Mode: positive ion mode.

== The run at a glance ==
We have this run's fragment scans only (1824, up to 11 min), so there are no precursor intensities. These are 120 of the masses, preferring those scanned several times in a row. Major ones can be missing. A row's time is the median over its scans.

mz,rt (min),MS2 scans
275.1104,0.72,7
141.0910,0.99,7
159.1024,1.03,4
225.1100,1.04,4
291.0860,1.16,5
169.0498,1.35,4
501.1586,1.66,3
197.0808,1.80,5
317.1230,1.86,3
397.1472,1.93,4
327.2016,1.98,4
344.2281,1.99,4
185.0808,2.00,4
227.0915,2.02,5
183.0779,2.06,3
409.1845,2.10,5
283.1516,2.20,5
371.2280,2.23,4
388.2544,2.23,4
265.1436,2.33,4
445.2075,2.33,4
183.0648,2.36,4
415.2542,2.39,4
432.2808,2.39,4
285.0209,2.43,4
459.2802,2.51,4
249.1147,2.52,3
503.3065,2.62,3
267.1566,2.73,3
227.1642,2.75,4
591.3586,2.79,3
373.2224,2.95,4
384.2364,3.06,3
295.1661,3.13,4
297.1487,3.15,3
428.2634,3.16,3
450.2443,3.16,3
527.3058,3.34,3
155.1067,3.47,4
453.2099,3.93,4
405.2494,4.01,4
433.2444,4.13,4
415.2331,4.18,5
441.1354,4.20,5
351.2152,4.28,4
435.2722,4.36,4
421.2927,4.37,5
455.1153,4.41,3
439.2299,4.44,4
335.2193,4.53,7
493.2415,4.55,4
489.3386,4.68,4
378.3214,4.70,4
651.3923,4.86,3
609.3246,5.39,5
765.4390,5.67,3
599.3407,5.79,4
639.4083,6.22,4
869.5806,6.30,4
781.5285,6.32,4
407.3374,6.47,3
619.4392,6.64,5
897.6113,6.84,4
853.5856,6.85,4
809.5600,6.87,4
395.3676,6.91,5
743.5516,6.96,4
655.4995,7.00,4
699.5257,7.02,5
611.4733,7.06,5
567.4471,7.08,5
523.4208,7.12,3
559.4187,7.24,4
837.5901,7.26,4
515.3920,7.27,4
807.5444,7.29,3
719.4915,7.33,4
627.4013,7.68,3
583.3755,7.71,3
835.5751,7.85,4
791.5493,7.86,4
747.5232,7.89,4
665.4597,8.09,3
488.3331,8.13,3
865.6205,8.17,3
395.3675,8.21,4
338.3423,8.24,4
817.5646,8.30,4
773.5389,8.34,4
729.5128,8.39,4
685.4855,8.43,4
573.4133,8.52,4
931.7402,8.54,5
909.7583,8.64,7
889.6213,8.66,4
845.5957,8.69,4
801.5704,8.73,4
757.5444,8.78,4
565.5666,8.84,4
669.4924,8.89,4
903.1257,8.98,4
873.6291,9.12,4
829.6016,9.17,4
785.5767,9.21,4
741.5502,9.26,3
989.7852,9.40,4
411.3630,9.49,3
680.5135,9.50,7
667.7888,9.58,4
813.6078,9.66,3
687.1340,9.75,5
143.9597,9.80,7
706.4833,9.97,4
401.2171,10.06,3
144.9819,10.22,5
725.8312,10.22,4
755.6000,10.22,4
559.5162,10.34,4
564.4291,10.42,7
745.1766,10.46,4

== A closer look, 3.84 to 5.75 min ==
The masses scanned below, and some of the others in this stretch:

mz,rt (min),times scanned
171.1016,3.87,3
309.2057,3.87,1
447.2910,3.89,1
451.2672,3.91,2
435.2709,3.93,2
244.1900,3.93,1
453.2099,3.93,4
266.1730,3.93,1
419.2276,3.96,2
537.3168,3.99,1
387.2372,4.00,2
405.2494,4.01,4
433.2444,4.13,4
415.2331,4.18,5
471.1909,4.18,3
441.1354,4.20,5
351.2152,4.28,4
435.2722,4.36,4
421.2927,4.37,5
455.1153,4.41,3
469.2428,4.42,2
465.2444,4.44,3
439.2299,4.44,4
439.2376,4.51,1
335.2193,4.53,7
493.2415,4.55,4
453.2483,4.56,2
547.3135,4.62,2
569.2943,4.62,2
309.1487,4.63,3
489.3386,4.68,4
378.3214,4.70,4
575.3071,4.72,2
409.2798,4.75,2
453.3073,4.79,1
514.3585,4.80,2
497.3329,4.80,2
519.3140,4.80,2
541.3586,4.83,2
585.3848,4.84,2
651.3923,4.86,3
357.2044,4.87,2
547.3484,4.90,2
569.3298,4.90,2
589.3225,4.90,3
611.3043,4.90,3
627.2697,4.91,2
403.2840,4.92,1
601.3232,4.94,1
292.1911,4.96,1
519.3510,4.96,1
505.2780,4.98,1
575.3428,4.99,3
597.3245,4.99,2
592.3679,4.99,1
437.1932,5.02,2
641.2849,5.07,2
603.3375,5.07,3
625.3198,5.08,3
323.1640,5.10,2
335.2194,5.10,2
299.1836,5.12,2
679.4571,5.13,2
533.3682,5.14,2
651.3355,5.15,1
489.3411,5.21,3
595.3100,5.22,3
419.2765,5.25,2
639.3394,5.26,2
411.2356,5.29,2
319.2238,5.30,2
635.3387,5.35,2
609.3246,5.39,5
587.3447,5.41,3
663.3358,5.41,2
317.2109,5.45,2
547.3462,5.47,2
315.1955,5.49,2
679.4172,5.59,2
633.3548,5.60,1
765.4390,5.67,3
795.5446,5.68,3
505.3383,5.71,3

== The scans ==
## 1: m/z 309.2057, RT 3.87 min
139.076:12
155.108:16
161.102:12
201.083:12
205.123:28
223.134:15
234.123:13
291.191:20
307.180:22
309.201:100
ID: The ion at 155.108 would be the monomer if this is a proton-bound dimer. By mass alone: 139.076 C8H11O2+.

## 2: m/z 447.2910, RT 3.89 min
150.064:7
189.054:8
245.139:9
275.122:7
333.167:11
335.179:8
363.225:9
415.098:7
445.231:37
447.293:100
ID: Tentative composition C21H44NaO8+. Another ion of the same compound would help confirm this.

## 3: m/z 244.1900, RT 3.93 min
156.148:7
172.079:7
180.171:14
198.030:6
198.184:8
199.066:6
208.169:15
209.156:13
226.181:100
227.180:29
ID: Likely formula C13H25NO3 ([M+H]+, ion C13H26NO3+). (p = 0.71).
Annotated peaks: 226.181 C13H24NO2+ | 208.169 C13H22NO+

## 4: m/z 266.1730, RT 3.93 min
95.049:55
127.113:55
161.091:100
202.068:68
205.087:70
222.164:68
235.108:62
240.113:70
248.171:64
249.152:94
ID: Comes out with scan 3, and the two masses fit one molecule, C13H25NO3, as [M+H]+ there and [M+Na]+ here. So this ion is probably C13H25NNaO3+.

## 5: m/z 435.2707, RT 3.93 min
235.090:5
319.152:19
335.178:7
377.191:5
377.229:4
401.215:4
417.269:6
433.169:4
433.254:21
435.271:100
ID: Tentative composition C23H40NaO6+. A better scan would help confirm this.

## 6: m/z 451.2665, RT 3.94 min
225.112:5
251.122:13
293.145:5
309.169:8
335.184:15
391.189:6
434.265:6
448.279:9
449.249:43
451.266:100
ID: Tentative composition C23H40NaO7+.

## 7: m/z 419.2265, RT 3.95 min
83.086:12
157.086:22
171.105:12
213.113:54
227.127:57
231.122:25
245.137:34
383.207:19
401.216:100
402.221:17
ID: Tentative composition C20H35O9+.
Annotated peaks: 401.216 C20H33O8+ | 383.207 C20H31O7+ | 231.122 C11H19O5+ | 227.127 C12H19O4+ | 213.113 C11H17O4+ | 157.086 C8H13O3+ | 83.086 C6H11+

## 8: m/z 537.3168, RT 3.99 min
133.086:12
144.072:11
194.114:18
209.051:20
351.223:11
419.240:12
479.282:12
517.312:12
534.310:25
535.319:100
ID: Mass differences fit HF to 517.312. By mass alone: 133.086 C6H13O3+.

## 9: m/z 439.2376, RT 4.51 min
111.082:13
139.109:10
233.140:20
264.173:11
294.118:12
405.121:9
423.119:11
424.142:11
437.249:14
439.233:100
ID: Unknown.

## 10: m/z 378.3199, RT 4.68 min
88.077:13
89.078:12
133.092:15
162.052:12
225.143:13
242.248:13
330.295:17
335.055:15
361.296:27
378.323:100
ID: No annotation.

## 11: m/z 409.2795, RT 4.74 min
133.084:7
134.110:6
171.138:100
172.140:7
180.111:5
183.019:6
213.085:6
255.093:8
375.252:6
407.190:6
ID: Tentative composition C20H41O8+. (p = 0.70).
Annotated peaks: 171.138 C10H19O2+
Structure candidates for C20H40O8 [M+H]+, most likely first: CCCCC(CC)C(=O)OCCOCCOCCOCCOCCOCCO 0.14 | CCCCCCCC(=O)OCCOCCOCCOCCOCCOCCO 0.09 | CCCCCCCC(=O)OCCOCCOCCOCCOC(O)CCCO 0.07 | something else 0.70

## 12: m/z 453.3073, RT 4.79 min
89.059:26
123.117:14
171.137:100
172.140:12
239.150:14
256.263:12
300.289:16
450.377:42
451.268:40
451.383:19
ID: By mass alone: 123.117 C9H15+.

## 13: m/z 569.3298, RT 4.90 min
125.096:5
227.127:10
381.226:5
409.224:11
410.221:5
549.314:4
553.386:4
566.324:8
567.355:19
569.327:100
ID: By mass alone: 125.096 C8H13O+.

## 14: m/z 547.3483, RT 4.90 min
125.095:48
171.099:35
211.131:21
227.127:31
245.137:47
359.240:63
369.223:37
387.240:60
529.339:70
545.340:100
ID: The ion is C28H51O10+. A better scan would help confirm this.

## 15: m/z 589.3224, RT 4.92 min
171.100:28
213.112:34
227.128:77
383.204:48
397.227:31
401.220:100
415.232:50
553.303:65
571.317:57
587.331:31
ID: The ion is C29H49O12+. A better scan would help confirm this.

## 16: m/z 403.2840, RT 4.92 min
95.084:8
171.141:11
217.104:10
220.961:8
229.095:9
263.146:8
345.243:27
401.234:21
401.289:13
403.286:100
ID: Tentative composition C25H39O4+.

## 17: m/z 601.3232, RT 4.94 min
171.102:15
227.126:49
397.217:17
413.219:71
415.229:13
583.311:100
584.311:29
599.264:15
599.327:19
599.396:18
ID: The ion is C30H49O12+. A better scan would help confirm this.

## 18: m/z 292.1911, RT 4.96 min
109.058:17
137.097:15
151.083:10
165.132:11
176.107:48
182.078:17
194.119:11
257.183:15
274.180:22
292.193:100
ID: Mass differences fit H2O to 274.180. By mass alone: 137.097 C9H13O+.

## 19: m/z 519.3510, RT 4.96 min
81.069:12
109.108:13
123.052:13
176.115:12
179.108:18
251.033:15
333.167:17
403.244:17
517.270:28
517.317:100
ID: Tentative composition C27H51O9+. A better scan would help confirm this.

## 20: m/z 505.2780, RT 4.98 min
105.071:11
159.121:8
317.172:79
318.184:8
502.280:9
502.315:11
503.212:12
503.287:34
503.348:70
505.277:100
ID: Tentative composition C28H41O8+. A better scan would help confirm this.

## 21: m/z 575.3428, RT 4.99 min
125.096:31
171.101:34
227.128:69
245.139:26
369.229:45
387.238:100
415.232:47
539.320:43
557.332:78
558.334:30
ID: Tentative composition C29H51O11+.
Annotated peaks: 557.332 C29H49O10+ | 539.320 C29H47O9+ | 415.232 C21H35O8+ | 387.238 C20H35O7+ | 369.229 C20H33O6+ | 245.139 C12H21O5+ | 227.128 C12H19O4+ | 171.101 C9H15O3+ | 125.096 C8H13O+

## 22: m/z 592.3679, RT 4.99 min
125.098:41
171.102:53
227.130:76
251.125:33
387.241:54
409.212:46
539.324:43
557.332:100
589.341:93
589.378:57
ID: The ion is C29H54NO11+. A better scan would help confirm this.

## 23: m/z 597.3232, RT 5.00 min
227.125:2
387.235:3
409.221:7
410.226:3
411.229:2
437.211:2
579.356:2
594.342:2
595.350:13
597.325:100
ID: The ion is C29H50NaO11+. A better scan would help confirm this.

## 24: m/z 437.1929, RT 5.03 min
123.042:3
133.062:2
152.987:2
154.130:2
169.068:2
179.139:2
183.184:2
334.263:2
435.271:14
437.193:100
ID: Tentative composition C24H30NaO6+.

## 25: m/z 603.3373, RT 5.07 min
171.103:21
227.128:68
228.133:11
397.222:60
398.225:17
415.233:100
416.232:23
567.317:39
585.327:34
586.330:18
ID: Tentative composition C30H51O12+.
Annotated peaks: 585.327 C30H49O11+ | 567.317 C30H47O10+ | 415.233 C21H35O8+ | 397.222 C21H33O7+ | 227.128 C12H19O4+

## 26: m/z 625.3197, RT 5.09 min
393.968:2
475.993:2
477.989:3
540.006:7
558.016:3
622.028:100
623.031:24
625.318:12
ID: Tentative composition C30H50NaO12+. Another ion of the same compound would help confirm this. Some main peaks are unassigned, so the spectrum may be mixed.

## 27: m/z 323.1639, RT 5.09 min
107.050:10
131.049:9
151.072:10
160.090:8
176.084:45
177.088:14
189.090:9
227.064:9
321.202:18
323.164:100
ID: Tentative composition C21H23O3+.

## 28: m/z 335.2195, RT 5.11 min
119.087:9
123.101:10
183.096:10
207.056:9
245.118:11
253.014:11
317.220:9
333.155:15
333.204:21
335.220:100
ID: Tentative composition C18H32NaO4+.

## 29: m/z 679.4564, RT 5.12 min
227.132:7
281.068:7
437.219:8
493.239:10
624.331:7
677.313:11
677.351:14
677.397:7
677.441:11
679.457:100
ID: Tentative composition C33H68NaO12+. Another ion of the same compound would help confirm this.

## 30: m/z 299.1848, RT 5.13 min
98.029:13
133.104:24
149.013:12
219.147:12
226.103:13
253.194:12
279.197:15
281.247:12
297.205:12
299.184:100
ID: Tentative composition C16H27O5+. Some main peaks are unassigned, so the spectrum may be mixed.

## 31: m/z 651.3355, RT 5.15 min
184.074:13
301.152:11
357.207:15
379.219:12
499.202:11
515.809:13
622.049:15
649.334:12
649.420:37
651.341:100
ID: No confident match or formula.

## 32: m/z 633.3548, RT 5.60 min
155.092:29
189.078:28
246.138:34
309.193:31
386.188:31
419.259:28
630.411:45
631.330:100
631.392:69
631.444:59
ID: Unassigned.

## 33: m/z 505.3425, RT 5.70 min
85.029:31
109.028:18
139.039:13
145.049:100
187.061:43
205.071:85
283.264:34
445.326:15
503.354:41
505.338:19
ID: By mass alone: 139.039 C7H7O3+, 109.028 C6H5O2+, 85.029 C4H5O2+.

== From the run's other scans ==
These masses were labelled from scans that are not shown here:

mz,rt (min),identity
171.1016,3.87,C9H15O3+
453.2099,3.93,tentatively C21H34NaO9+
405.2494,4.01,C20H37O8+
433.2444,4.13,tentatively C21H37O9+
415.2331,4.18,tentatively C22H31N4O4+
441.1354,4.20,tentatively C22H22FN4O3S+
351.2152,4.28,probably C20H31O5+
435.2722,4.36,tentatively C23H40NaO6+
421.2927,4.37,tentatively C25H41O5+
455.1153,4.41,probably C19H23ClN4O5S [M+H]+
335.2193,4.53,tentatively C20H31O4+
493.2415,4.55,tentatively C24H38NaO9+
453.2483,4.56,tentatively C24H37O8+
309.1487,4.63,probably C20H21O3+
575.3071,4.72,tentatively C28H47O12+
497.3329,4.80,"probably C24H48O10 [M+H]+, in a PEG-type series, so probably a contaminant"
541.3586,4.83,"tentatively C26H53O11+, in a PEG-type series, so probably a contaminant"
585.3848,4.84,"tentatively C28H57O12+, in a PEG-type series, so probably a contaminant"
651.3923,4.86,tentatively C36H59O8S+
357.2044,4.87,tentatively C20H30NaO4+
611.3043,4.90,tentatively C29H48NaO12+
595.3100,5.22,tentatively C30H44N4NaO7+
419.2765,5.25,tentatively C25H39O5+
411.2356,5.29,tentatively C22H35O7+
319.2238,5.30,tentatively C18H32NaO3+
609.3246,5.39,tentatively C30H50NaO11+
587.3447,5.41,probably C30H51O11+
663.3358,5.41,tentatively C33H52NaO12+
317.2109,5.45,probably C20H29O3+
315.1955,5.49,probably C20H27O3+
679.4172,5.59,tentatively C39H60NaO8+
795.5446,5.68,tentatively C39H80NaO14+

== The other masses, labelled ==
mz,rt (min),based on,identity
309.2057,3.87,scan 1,unassigned
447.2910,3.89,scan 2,tentatively C21H44NaO8+
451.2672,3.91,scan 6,tentatively C23H40NaO7+
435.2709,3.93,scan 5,tentatively C23H40NaO6+
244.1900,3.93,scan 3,probably C13H25NO3 [M+H]+
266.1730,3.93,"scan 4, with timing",probably [M+Na]+ of the molecule that gives 244.1900 (C13H25NO3)
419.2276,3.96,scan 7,tentatively C20H35O9+
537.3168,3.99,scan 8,unassigned
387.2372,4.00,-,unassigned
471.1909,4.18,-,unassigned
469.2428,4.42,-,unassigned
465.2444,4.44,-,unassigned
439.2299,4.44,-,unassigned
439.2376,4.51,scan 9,unassigned
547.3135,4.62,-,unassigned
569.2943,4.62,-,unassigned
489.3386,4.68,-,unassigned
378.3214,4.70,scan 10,unassigned
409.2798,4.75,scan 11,"tentatively C20H41O8+, in a PEG-type series, so probably a contaminant"
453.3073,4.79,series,"likely a PEG-type polymer or detergent, one of a series 44.026 Da apart in neutral mass"
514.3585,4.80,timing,"probably [M+NH4]+ of the molecule that gives 497.3329 (C24H48O10), in a PEG-type series, so probably a contaminant"
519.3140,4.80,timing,"probably [M+Na]+ of the molecule that gives 497.3329 (C24H48O10), in a PEG-type series, so probably a contaminant"
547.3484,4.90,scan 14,probably C28H51O10+
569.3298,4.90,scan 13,unassigned
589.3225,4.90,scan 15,probably C29H49O12+
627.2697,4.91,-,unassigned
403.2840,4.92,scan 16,tentatively C25H39O4+
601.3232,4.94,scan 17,probably C30H49O12+
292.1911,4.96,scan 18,unassigned
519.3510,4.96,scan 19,tentatively C27H51O9+
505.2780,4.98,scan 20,tentatively C28H41O8+
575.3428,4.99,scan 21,tentatively C29H51O11+
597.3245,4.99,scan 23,probably C29H50NaO11+
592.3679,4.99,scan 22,probably C29H54NO11+
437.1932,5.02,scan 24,tentatively C24H30NaO6+
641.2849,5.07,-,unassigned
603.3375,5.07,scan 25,tentatively C30H51O12+
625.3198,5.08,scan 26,tentatively C30H50NaO12+ (the spectrum may be mixed)
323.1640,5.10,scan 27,tentatively C21H23O3+
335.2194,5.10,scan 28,tentatively C18H32NaO4+
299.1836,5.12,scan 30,tentatively C16H27O5+ (the spectrum may be mixed)
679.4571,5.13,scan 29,tentatively C33H68NaO12+
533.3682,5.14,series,"likely a PEG-type polymer or detergent, one of a series 44.026 Da apart in neutral mass"
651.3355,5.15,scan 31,unassigned
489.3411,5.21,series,"likely a PEG-type polymer or detergent, one of a series 44.026 Da apart in neutral mass"
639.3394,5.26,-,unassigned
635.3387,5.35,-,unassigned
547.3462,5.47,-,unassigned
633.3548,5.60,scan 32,unassigned
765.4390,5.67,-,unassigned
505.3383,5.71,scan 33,unassigned

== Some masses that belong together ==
- At 3.93 min, 2 masses probably come from one molecule, C13H25NO3: 244.1900 [M+H]+ and 266.1730 [M+Na]+.
- At 4.80 min, 3 masses probably come from one molecule, C24H48O10, in a PEG-type series, so probably a contaminant: 497.3329 [M+H]+, 519.3140 [M+Na]+ and 514.3585 [M+NH4]+.